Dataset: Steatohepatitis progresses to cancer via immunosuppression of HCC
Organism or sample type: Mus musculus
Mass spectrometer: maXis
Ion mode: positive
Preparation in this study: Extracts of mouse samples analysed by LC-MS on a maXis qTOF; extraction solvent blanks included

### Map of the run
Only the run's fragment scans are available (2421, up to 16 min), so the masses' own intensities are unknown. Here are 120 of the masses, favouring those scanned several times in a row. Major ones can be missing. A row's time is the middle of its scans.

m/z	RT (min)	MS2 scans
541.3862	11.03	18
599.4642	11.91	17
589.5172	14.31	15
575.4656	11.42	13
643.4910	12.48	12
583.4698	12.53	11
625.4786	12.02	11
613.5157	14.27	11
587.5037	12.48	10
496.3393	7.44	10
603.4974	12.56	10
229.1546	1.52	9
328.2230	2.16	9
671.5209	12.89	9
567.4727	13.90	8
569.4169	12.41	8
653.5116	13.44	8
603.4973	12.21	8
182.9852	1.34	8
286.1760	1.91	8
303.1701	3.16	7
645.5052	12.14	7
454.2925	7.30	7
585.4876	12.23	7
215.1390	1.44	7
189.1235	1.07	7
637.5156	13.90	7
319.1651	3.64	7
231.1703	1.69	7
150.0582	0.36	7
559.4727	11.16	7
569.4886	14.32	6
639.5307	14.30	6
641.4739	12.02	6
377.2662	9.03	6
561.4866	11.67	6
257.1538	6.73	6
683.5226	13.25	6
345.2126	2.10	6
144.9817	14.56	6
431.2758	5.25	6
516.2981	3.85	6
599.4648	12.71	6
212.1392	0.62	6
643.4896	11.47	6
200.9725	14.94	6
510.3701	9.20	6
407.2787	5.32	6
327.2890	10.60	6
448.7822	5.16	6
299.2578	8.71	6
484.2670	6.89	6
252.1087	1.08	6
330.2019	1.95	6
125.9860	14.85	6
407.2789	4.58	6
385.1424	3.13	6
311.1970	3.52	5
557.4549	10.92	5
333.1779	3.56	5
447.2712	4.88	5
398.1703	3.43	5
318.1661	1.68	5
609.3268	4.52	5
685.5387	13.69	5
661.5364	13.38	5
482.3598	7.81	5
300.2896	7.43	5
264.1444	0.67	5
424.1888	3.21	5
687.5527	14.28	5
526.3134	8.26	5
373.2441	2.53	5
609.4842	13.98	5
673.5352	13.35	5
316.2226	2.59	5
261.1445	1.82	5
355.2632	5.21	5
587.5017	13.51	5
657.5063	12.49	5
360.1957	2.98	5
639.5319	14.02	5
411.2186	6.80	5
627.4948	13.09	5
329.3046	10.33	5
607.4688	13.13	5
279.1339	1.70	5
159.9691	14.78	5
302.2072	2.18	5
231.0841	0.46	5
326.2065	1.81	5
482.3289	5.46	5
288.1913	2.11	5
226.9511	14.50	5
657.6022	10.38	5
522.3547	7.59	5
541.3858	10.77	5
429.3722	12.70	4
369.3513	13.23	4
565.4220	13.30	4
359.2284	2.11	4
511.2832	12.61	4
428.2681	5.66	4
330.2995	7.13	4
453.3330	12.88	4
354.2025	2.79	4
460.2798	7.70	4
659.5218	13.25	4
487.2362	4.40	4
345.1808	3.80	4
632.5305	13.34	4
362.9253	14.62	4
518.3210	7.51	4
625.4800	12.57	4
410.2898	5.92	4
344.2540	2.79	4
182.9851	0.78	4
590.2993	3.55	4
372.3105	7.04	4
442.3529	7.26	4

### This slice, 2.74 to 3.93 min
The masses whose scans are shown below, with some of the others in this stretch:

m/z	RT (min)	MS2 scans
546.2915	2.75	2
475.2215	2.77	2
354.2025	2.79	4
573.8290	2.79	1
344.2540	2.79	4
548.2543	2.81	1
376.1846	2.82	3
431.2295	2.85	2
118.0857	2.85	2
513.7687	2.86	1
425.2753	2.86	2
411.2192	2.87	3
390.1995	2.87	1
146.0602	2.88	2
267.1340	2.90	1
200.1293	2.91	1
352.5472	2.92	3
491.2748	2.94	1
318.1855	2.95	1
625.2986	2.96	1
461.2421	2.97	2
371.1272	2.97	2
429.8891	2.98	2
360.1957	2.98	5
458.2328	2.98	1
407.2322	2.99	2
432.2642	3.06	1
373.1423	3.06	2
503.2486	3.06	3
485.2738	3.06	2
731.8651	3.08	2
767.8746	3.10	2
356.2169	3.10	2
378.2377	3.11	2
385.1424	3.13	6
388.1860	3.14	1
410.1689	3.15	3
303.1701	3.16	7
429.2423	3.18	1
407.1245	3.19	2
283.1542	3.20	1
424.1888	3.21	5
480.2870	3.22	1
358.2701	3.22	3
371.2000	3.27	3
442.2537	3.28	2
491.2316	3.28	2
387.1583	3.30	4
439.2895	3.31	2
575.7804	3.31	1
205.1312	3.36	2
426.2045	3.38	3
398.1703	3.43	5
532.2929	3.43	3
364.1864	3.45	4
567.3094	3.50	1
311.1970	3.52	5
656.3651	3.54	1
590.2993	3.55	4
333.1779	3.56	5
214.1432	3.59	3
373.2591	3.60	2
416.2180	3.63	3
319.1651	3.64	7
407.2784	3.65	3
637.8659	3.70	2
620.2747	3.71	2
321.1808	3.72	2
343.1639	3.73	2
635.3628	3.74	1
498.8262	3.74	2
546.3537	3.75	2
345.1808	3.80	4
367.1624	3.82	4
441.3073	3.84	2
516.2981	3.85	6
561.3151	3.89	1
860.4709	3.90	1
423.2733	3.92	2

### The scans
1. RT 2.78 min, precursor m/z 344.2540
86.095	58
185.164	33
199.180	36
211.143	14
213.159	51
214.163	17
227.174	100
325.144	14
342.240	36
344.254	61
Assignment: Ion formula probably C17H34N3O4+.
Fragment ions: 185.164: C10H21N2O+ loss of C7H13NO3; 199.180: C11H23N2O+ loss of C6H11NO3; 211.143: C11H19N2O2+ loss of C6H15NO2; 213.159: C11H21N2O2+ loss of C6H13NO2; 227.174: C12H23N2O2+ loss of C5H11NO2; 344.254: C17H34N3O4+ precursor

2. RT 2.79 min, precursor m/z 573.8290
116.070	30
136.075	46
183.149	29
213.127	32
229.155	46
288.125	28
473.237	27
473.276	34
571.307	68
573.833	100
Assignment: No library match. No formula scored well. By mass alone: 116.070 C5H10NO2+.

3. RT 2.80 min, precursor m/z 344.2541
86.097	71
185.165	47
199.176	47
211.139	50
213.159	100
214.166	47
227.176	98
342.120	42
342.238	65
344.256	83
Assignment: Ion formula probably C17H34N3O4+.

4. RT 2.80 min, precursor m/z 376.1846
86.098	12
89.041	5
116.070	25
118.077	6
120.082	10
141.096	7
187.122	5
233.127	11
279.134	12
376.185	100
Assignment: Ion formula probably C17H27N3NaO5+. Another ion of the same compound would help confirm this.

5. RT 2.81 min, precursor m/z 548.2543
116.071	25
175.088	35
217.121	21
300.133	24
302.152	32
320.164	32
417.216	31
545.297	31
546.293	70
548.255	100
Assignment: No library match. No formula scored well. By mass alone: 116.071 C5H10NO2+.

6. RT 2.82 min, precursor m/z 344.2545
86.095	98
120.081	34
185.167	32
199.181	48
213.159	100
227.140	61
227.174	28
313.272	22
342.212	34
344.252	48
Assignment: The ion is C17H34N3O4+. A better scan would help confirm this.

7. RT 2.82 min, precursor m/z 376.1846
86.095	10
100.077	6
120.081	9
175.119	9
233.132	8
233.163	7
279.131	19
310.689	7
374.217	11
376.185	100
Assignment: Ion formula probably C17H27N3NaO5+. Another ion of the same compound would help confirm this.
Fragment ions: 120.081: C8H10N+; 175.119: C9H16N2Na+; 233.163: C12H22N2NaO+ loss of C5H5NO4; 279.131: C12H20N2NaO4+ loss of C5H7NO; 376.185: C17H27N3NaO5+ precursor

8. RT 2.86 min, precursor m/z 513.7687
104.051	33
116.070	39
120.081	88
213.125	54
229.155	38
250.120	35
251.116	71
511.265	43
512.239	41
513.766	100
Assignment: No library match. No formula scored well. By mass alone: 120.081 C8H10N+, 116.070 C5H10NO2+.

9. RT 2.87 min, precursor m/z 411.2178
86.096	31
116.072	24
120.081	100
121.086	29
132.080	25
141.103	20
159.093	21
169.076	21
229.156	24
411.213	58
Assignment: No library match. No formula scored well. By mass alone: 132.080 C9H10N+, 120.081 C8H10N+, 86.096 C5H12N+.

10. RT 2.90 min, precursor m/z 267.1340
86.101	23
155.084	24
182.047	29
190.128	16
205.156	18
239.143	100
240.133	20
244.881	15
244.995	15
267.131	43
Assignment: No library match. No formula scored well.

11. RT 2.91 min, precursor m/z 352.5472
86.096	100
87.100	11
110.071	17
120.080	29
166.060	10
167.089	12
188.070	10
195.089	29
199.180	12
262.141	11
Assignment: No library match. No formula scored well. By mass alone: 120.080 C8H10N+, 110.071 C5H8N3+, 86.096 C5H12N+.

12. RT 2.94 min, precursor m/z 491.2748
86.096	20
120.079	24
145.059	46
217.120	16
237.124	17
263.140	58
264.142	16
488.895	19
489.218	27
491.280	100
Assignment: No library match. No formula scored well. By mass alone: 86.096 C5H12N+.

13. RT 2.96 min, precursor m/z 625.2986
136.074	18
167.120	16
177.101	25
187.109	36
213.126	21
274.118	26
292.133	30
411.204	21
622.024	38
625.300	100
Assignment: Ion formula probably C31H41N6O8+. A better scan would help confirm this.
Fragment ions: 136.074: C6H8N4+•; 187.109: C8H15N2O3+; 274.118: C14H16N3O3+; 292.133: C19H18NO2+; 625.300: C31H41N6O8+ precursor

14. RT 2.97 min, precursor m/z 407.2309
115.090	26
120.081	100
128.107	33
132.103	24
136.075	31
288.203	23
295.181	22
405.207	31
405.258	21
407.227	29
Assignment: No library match. No formula scored well. By mass alone: 120.081 C8H10N+.

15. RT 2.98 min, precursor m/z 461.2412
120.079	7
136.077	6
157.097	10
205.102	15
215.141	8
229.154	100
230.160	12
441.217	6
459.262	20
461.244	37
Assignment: C20H37N4O6S+; most likely C20H36N4O6S as [M+H]+. No structure assigned. Likely class: Carboxylic acids and derivatives.
Structure candidates for C20H36N4O6S [M+H]+, most likely first: CCC(C)C(NC(=O)C1CCCN1C(=O)C(CCSC)NC(=O)C(N)C(C)O)C(=O)O (in silico): 0.13; CSCCC(NC(=O)C(N)C(C)O)C(=O)N1CCCC1C(=O)NC(CC(C)C)C(=O)O (in silico): 0.06; not listed: 0.81
Fragment ions: 157.097: C7H13N2O2+; 205.102: C16H13+; 229.154: C11H21N2O3+; 461.244: C20H37N4O6S+ precursor

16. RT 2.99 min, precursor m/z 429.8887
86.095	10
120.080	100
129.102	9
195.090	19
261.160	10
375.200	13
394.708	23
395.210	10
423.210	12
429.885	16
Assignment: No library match. No formula scored well. By mass alone: 120.080 C8H10N+.

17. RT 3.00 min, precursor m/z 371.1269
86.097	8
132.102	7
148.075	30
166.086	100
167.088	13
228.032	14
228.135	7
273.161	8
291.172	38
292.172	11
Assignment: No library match. No formula scored well. By mass alone: 132.102 C6H14NO2+, 86.097 C5H12N+.

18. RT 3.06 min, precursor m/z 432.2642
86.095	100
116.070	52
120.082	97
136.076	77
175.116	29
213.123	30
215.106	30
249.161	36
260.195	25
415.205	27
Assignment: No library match. No formula scored well. By mass alone: 136.076 C8H10NO+, 116.070 C5H10NO2+.

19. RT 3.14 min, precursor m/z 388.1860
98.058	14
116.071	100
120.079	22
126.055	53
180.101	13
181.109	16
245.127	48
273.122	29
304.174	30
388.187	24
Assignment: C20H26N3O5+; most likely C20H25N3O5 as [M+H]+. No structure assigned.
Structure candidates for C20H25N3O5 [M+H]+, most likely first: O=CN1CCCC1C(=O)NC(Cc1ccccc1)C(=O)N1CCCC1C(=O)O (in silico): 0.20; not listed: 0.80
Fragment ions: 116.071: C5H10NO2+; 126.055: C6H8NO2+; 180.101: C10H14NO2+; 181.109: C10H15NO2+•; 245.127: C14H17N2O2+ loss of C6H9NO3; 273.122: C15H17N2O3+ loss of C5H9NO2; 388.187: C20H26N3O5+ precursor

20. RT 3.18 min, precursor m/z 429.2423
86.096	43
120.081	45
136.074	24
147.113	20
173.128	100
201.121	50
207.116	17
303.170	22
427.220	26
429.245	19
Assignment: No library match. No formula scored well. By mass alone: 120.081 C8H10N+, 86.096 C5H12N+.

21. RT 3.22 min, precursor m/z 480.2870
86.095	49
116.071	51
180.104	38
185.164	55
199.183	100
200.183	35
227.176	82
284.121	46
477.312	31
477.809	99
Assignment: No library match. No formula scored well. By mass alone: 116.071 C5H10NO2+.

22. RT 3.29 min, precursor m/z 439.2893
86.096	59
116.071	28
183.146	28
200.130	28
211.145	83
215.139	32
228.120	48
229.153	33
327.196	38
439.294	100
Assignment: C22H39N4O5+; most likely C22H38N4O5 as [M+H]+. No structure assigned. Likely class: Polypeptides.
Structure candidates for C22H38N4O5 [M+H]+, most likely first: CCC(C)C(N)C(=O)N1CCCC1C(=O)NC(CC(C)C)C(=O)N1CCCC1C(=O)O (in silico): 0.05; CC(C)CC(N)C(=O)N1CCCC1C(=O)NC(CC(C)C)C(=O)N1CCCC1C(=O)O (in silico): 0.04; CCC(C)C(NC(=O)C1CCCN1C(=O)C(N)CC(C)C)C(=O)N1CCCC1C(=O)O (in silico): 0.03; not listed: 0.88
Fragment ions: 86.096: C5H12N+; 116.071: C5H10NO2+; 200.130: C13H16N2+•; 211.145: C11H19N2O2+; 215.139: C10H19N2O3+; 228.120: C9H16N4O3+•; 439.294: C22H39N4O5+ precursor

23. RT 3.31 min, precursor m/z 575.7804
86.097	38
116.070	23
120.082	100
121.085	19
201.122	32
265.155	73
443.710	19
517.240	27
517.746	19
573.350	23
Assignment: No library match. No formula scored well. By mass alone: 116.070 C5H10NO2+, 86.097 C5H12N+.

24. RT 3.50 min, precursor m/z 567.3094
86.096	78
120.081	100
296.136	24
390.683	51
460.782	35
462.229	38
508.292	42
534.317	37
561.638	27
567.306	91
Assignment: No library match. No formula scored well. By mass alone: 120.081 C8H10N+, 86.096 C5H12N+.

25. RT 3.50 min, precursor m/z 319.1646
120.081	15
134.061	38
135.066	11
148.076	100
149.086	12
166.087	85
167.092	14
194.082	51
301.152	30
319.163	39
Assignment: C17H23N2O4+; most likely C17H22N2O4 as [M+H]+. No structure assigned.
Fragment ions: 120.081: C8H10N+ loss of C9H13NO4; 148.076: C9H10NO+ loss of C8H13NO3; 166.087: C9H12NO2+ loss of C8H11NO2; 194.082: C10H12NO3+ loss of C7H11NO; 319.163: C17H23N2O4+ precursor

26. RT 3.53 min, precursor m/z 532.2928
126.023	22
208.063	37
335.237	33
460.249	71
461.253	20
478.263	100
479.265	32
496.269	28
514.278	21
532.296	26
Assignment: C26H46NO8S+; most likely C26H45NO8S as [M+H]+. No structure assigned.
Fragment ions: 126.023: C2H8NO3S+; 208.063: C7H14NO4S+; 335.237: C24H31O+; 478.263: C26H40NO5S+ loss of 3 H2O; 532.296: C26H46NO8S+ precursor

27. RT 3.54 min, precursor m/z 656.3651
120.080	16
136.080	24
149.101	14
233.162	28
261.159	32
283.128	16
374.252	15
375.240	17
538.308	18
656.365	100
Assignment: C34H50N5O8+; most likely C34H49N5O8 as [M+H]+. No structure assigned. A better scan would help confirm this.
Fragment ions: 120.080: C8H10N+; 261.159: C15H21N2O2+; 283.128: C13H19N2O5+; 656.365: C34H50N5O8+ precursor

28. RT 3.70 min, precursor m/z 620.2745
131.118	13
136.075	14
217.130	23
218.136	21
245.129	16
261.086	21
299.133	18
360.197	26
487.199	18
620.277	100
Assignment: C29H42N5O8S+; most likely C29H41N5O8S as [M+H]+. No structure assigned. A better scan would help confirm this.
Structure candidates for C29H41N5O8S [M+H]+, most likely first: CSCCC(NC(=O)C(N)CCC(=O)O)C(=O)N1CCCC1C(=O)NC(Cc1ccccc1)C(=O)N1CCCC1C(=O)O (in silico): 0.21; not listed: 0.79
Fragment ions: 131.118: C6H15N2O+; 217.130: C8H17N4O3+; 245.129: C14H17N2O2+; 620.277: C29H42N5O8S+ precursor

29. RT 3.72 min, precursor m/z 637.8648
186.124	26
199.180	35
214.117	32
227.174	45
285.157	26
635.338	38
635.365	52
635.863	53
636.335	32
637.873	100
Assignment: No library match. No formula scored well.

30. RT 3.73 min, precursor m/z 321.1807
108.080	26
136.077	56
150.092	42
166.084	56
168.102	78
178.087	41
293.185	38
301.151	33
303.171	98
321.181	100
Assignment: C17H25N2O4+; most likely C17H24N2O4 as [M+H]+. No structure assigned.
Fragment ions: 108.080: C7H10N+; 168.102: C9H14NO2+ loss of C8H11NO2; 178.087: C10H12NO2+ loss of C7H13NO2; 293.185: C16H25N2O3+ loss of CO; 303.171: C17H23N2O3+ loss of H2O; 321.181: C17H25N2O4+ precursor

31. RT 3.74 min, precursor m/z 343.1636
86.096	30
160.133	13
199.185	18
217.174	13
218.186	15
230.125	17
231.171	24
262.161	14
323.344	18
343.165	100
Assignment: Appears at about the same time as scan 30, and the two masses fit one molecule, C17H24N2O4, as [M+H]+ there and [M+Na]+ here. Going by this scan only: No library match. No formula scored well. By mass alone: 160.133 C8H18NO2+, 86.096 C5H12N+.

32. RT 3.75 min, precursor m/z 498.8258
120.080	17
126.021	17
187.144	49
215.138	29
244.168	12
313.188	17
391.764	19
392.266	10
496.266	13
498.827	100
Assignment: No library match. No formula scored well.

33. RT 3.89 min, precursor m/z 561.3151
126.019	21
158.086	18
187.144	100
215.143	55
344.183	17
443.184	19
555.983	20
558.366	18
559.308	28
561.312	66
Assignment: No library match. No formula scored well. By mass alone: 126.019 C5H4NO3+.

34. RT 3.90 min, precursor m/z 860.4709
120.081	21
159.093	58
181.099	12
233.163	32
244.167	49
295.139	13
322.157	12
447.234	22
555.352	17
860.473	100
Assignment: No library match. No formula scored well. By mass alone: 120.081 C8H10N+.

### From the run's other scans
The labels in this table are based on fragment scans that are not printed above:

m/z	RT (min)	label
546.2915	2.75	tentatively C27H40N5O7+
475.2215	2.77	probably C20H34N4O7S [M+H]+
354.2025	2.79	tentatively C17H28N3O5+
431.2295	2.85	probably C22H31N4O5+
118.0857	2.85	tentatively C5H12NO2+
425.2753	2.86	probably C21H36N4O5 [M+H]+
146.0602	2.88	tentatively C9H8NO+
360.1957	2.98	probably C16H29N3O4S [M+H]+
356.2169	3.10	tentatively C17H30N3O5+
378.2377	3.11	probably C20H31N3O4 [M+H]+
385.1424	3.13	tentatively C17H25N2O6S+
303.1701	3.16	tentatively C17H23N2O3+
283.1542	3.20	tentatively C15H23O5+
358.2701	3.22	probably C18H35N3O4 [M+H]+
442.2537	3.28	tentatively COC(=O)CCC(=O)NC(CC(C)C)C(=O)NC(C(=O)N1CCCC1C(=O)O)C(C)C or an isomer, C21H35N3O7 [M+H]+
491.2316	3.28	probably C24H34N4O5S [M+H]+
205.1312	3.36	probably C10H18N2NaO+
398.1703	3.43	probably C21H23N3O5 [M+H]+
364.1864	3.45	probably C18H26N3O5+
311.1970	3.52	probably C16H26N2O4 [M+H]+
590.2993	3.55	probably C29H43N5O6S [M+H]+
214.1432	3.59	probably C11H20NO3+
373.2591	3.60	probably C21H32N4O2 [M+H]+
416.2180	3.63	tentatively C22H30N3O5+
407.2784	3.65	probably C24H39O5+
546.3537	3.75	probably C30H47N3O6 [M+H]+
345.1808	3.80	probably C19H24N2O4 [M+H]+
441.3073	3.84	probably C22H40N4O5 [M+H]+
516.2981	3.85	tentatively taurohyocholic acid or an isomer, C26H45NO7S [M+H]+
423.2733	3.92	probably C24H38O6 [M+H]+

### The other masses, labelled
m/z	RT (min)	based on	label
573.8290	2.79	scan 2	unlabelled
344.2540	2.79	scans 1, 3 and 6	tentatively C17H34N3O4+
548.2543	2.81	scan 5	unlabelled
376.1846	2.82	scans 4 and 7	tentatively C17H27N3NaO5+
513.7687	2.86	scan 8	unlabelled
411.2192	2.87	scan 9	unlabelled
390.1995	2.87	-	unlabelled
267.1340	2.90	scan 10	unlabelled
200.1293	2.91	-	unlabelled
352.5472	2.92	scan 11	unlabelled
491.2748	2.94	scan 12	unlabelled
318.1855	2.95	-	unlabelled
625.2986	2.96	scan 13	tentatively C31H41N6O8+
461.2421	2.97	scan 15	probably C20H36N4O6S [M+H]+
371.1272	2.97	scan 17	unlabelled
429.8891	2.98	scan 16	unlabelled
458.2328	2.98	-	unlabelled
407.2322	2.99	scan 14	unlabelled
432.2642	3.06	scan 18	unlabelled
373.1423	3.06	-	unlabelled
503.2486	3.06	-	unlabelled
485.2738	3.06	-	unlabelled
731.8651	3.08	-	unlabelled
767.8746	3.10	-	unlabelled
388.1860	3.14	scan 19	probably C20H25N3O5 [M+H]+
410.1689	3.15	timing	probably [M+Na]+ of the molecule that gives 388.1860 (C20H25N3O5)
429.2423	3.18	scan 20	unlabelled
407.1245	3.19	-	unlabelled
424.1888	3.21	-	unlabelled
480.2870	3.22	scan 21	unlabelled
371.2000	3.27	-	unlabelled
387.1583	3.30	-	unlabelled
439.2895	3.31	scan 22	probably C22H38N4O5 [M+H]+
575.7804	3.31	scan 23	unlabelled
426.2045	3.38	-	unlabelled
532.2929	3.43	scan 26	probably C26H45NO8S [M+H]+
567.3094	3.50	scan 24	unlabelled
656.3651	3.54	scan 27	probably C34H49N5O8 [M+H]+
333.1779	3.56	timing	probably [M+Na]+ of the molecule that gives 311.1970 (C16H26N2O4)
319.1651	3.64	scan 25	probably C17H22N2O4 [M+H]+
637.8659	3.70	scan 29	unlabelled
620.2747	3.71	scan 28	probably C29H41N5O8S [M+H]+
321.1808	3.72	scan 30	probably C17H24N2O4 [M+H]+
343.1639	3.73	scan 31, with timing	probably [M+Na]+ of the molecule that gives 321.1808 (C17H24N2O4)
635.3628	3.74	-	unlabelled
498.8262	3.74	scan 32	unlabelled
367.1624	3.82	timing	probably [M+Na]+ of the molecule that gives 345.1808 (C19H24N2O4)
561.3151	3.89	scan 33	unlabelled
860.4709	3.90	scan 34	unlabelled

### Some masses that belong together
- At 3.14 min, 2 masses probably come from one molecule, C20H25N3O5: 388.1860 [M+H]+ and 410.1689 [M+Na]+.
- At 3.52 min, 2 masses probably come from one molecule, C16H26N2O4: 311.1970 [M+H]+ and 333.1779 [M+Na]+.
- At 3.72 min, 2 masses probably come from one molecule, C17H24N2O4: 321.1808 [M+H]+ and 343.1639 [M+Na]+.
- At 3.80 min, 2 masses probably come from one molecule, C19H24N2O4: 345.1808 [M+H]+ and 367.1624 [M+Na]+.